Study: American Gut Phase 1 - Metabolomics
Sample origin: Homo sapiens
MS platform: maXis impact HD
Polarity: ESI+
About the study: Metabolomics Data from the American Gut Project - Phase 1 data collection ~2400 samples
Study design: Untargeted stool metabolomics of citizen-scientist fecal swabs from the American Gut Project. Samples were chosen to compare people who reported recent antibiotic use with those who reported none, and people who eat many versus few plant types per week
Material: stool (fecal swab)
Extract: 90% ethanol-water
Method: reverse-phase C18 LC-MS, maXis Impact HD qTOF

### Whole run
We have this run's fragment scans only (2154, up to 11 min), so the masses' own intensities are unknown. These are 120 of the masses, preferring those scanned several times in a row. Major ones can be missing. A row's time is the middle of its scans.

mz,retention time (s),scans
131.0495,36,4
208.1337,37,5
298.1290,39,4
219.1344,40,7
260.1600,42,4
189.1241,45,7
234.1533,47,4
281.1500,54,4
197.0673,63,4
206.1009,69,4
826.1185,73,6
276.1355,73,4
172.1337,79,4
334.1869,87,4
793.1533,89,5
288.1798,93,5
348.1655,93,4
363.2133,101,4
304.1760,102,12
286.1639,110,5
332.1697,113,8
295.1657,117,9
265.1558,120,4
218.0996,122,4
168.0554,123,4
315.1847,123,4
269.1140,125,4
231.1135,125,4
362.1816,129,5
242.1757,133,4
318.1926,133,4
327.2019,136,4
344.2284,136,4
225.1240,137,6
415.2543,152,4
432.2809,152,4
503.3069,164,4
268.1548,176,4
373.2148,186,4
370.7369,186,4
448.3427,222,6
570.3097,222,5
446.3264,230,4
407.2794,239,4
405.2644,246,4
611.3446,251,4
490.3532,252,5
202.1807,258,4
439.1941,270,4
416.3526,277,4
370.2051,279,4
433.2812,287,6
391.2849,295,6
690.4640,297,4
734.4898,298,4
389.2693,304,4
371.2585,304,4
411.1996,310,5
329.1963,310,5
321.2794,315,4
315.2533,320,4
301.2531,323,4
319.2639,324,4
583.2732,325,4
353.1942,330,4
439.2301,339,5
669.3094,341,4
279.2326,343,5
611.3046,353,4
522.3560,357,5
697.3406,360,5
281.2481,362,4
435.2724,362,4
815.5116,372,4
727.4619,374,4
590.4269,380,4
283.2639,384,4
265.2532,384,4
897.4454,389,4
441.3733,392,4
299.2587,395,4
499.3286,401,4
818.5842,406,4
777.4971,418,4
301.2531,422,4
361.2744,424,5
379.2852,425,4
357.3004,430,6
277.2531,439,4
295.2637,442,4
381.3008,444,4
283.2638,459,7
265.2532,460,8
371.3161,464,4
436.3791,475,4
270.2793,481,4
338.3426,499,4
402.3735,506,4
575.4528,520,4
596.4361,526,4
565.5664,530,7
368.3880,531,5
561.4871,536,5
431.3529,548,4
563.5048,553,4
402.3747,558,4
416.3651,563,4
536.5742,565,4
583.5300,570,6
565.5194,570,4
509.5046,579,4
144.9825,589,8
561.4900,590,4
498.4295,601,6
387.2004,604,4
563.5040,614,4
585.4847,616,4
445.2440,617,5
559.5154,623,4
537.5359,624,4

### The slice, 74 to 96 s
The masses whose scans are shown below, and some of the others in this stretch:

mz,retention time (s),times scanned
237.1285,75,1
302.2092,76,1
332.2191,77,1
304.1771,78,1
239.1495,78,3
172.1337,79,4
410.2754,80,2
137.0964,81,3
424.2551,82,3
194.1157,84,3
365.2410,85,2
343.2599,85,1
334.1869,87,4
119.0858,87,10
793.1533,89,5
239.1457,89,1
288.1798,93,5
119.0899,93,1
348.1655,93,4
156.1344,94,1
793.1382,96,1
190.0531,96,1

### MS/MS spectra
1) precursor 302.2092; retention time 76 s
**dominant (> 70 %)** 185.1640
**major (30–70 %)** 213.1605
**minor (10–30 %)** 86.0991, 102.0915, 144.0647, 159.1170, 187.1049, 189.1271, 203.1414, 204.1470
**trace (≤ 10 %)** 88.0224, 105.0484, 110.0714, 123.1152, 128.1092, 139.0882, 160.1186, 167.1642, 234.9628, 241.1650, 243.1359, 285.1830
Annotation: Fragments with one fitting formula: 110.0714 C5H8N3+, 102.0915 C5H12NO+.

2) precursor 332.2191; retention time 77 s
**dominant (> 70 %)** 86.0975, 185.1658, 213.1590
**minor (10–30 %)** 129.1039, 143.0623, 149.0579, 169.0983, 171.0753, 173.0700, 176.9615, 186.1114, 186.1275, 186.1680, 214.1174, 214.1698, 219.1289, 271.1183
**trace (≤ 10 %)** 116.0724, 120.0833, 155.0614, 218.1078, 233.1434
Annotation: No confident match or formula.

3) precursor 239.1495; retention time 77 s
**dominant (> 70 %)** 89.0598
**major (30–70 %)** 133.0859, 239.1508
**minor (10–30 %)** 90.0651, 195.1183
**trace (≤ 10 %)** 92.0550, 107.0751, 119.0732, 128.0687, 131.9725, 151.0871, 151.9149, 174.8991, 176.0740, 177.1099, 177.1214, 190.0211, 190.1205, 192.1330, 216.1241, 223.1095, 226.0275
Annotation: Tentatively pentaethylene glycol, OCCOCCOCCOCCOCCO or a related isomer (C10H22O6, [M+H]+).
Chance of each structure for C10H22O6 [M+H]+:
- pentaethylene glycol, OCCOCCOCCOCCOCCO (43%)
- something else (57%)
Peak formulas, by exact mass:
- m/z 89.0598 C4H9O2+ loss of C6H14O4
- m/z 133.0859 C6H13O3+ loss of C4H10O3
- m/z 239.1508 C10H23O6+ precursor

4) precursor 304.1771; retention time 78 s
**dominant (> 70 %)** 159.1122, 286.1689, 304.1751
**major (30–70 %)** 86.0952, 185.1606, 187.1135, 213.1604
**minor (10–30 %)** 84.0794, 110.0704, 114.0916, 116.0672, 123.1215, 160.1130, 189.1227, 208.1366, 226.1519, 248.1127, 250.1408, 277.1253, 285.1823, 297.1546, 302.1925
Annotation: Fragments with one fitting formula: 114.0916 C6H12NO+.

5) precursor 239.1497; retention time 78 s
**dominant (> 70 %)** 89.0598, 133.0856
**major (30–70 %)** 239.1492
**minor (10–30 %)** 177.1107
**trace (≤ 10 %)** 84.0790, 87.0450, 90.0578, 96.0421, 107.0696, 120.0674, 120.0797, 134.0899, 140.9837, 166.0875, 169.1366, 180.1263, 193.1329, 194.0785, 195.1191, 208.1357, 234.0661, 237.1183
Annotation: Tentatively pentaethylene glycol, OCCOCCOCCOCCOCCO or a related isomer (C10H22O6, [M+H]+). This scan alone may not settle the call.
Chance of each structure for C10H22O6 [M+H]+:
- pentaethylene glycol, OCCOCCOCCOCCOCCO (39%)
- something else (61%)
Peak formulas, by exact mass:
- m/z 87.0450 C4H7O2+
- m/z 89.0598 C4H9O2+ loss of C6H14O4
- m/z 107.0696 C4H11O3+ loss of C6H12O3
- m/z 133.0856 C6H13O3+ loss of C4H10O3
- m/z 239.1492 C10H23O6+ precursor

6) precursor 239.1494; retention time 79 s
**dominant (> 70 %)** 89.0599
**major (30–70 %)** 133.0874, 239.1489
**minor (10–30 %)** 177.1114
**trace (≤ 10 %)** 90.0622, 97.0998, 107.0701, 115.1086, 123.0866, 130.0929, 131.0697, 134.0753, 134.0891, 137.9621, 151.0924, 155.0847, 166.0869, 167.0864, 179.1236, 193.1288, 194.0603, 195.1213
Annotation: Tentatively pentaethylene glycol, OCCOCCOCCOCCOCCO or a related isomer (C10H22O6, [M+H]+). This scan alone may not settle the call.
Chance of each structure for C10H22O6 [M+H]+:
- pentaethylene glycol, OCCOCCOCCOCCOCCO (39%)
- something else (61%)
Peak formulas, by exact mass:
- m/z 89.0599 C4H9O2+ loss of C6H14O4
- m/z 107.0701 C4H11O3+ loss of C6H12O3
- m/z 239.1489 C10H23O6+ precursor

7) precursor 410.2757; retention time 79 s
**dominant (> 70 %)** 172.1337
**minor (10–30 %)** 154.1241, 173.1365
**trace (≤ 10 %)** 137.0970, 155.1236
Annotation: Fragments with one fitting formula: 172.1337 C9H18NO2+. Ranked ion formulas (unconfirmed): C19H40NO8+ 0.20.

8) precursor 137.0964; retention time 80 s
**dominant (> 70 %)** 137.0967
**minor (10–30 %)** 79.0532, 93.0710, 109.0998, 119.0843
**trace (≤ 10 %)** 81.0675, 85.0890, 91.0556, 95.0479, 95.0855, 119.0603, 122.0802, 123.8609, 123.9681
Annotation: Ion formula C9H13O+; adduct and structure open. This scan alone may not settle the call.

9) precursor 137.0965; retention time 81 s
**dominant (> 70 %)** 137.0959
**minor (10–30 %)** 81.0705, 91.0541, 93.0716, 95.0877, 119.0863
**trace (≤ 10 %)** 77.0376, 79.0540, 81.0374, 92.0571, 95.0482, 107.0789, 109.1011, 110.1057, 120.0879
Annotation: Ion formula C9H13O+; adduct and structure open. Possibly formed in the source.
Peak formulas, by exact mass:
- m/z 79.0540 C6H7+ loss of C3H6O
- m/z 81.0705 C6H9+ loss of C3H4O
- m/z 91.0541 C7H7+ loss of C2H6O
- m/z 109.1011 C8H13+ loss of CO
- m/z 119.0863 C9H11+ loss of H2O
- m/z 137.0959 C9H13O+ precursor

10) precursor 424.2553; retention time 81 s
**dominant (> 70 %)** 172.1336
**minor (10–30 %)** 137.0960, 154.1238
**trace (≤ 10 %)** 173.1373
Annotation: Fragments with one fitting formula: 172.1336 C9H18NO2+, 137.0960 C9H13O+. Ranked ion formulas (unconfirmed): C19H38NO9+ 0.20.

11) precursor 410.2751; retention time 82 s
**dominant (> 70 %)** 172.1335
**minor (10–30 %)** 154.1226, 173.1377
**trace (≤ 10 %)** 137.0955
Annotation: Ranked ion formulas (unconfirmed): C19H40NO8+ 0.51. Assuming C19H40NO8+: fragment formulas: 172.1335 C9H18NO2+, 154.1226 C9H16NO+.

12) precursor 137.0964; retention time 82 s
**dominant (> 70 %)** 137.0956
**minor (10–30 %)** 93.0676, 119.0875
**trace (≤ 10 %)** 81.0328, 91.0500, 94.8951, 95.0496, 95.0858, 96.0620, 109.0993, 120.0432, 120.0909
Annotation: Ion formula C9H13O+; adduct and structure open. Possibly formed in the source.

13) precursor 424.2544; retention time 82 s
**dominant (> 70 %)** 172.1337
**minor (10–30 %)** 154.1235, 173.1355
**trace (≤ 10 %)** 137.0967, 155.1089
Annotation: Fragments with one fitting formula: 172.1337 C9H18NO2+, 137.0967 C9H13O+. Ranked ion formulas (unconfirmed): C19H38NO9+ 0.20.

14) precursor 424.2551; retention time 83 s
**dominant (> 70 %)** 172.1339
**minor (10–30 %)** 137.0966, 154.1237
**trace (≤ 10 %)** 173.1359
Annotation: Fragments with one fitting formula: 172.1339 C9H18NO2+, 137.0966 C9H13O+. Ranked ion formulas (unconfirmed): C19H38NO9+ 0.46.

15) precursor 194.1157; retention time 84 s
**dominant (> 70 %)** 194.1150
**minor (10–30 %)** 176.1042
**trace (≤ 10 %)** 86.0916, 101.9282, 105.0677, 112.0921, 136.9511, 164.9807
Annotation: Likely gabapentin, NCC1(CC(=O)O)CCCCC1 (C9H17NO2, [M+Na]+). This ion alone may not settle the call.
Peak formulas, by exact mass:
- m/z 176.1042 C9H15NNaO+ loss of H2O
- m/z 194.1150 C9H17NNaO2+ precursor

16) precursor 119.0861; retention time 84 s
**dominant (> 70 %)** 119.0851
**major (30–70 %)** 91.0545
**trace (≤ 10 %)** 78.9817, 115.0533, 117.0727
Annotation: Best ion formula, uncertain: C9H11+. This scan alone may not settle the call.
Peak formulas, by exact mass:
- m/z 91.0545 C7H7+ loss of C2H4
- m/z 119.0851 C9H11+ precursor

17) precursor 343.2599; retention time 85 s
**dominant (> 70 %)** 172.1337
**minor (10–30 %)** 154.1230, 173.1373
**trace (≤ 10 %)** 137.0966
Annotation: Comes out with scan 15, and the two masses fit one molecule, C9H17NO2, as [M+Na]+ there and [2M+H]+ here. That would make the ion C18H35N2O4+.
Peak formulas, by exact mass:
- m/z 137.0966 C9H13O+
- m/z 154.1230 C9H16NO+ loss of C9H19NO3
- m/z 172.1337 C9H18NO2+ loss of C9H17NO2

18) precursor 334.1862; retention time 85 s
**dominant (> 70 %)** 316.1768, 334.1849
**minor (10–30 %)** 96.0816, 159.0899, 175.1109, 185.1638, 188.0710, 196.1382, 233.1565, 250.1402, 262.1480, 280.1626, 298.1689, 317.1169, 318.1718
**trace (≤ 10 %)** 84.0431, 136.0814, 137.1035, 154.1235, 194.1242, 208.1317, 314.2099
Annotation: Best ion formula, uncertain: C15H28NO7+.

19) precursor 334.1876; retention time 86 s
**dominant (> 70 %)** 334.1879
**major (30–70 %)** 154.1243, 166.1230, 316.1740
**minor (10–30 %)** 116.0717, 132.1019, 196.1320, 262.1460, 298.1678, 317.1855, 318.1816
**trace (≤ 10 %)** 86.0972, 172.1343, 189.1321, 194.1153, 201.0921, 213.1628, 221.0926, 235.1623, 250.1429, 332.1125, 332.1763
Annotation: Neutral losses: 2 H2O to 298.1678, C6H10O5 to 172.1343, C6H12O6 to 154.1243. Fragments with one fitting formula: 166.1230 C10H16NO+, 132.1019 C6H14NO2+.

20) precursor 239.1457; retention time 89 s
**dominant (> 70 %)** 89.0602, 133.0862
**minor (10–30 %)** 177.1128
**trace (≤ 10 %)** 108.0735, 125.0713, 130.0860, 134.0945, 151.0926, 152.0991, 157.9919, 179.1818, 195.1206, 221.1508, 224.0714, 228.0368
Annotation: Unassigned.

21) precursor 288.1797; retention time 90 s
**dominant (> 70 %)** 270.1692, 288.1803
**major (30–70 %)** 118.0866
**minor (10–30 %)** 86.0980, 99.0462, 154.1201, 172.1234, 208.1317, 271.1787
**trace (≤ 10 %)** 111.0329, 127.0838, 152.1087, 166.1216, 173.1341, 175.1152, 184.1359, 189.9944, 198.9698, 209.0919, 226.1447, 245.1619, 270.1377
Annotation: Neutral losses: H2O to 270.1692. Fragments with one fitting formula: 118.0866 C5H12NO2+.

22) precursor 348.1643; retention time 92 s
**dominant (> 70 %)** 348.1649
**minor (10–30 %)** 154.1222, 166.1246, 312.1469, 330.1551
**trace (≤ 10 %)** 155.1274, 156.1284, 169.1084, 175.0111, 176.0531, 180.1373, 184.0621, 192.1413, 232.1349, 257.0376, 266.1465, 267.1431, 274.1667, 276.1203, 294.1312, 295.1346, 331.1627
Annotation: Best ion formula, uncertain: C15H26NO8+. This scan alone may not settle the call.

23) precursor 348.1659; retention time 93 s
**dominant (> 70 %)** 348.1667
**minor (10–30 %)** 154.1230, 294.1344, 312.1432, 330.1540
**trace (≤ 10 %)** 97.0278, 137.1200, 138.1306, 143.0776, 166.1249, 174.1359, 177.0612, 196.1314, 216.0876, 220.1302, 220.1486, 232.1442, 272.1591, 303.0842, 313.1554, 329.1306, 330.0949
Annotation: Best ion formula, uncertain: C15H26NO8+.

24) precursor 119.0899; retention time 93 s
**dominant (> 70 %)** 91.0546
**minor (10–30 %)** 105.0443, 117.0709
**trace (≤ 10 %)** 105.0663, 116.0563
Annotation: Unassigned.

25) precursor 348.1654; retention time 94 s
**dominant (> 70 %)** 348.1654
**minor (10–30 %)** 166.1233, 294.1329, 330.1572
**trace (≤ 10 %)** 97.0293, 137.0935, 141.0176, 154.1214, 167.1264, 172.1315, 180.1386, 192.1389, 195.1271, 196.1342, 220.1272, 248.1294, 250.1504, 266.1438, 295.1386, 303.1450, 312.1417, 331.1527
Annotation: Best ion formula, uncertain: C15H26NO8+. This scan alone may not settle the call.

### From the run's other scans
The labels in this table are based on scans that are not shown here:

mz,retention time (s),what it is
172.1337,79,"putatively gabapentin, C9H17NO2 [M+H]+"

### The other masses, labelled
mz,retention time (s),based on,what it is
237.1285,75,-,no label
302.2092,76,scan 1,no label
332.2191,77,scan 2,no label
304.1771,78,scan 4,no label
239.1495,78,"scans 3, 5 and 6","tentatively pentaethylene glycol or an isomer, C10H22O6 [M+H]+, usually a lab contaminant"
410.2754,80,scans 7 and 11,no label
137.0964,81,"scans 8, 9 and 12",probably C9H13O+
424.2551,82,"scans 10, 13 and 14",no label
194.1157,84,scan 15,"likely gabapentin, C9H17NO2 [M+Na]+"
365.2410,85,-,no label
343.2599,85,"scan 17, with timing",probably [2M+H]+ of the molecule that gives 194.1157 (likely gabapentin)
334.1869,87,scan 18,tentatively C15H28NO7+
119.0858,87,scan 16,tentatively C9H11+
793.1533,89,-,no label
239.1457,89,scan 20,no label
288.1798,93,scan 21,no label
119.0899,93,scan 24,no label
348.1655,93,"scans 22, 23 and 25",tentatively C15H26NO8+
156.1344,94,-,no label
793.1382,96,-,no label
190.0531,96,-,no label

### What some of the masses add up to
- At 84 s, 2 masses probably come from one molecule, likely gabapentin (C9H17NO2): 194.1157 [M+Na]+ and 343.2599 [2M+H]+.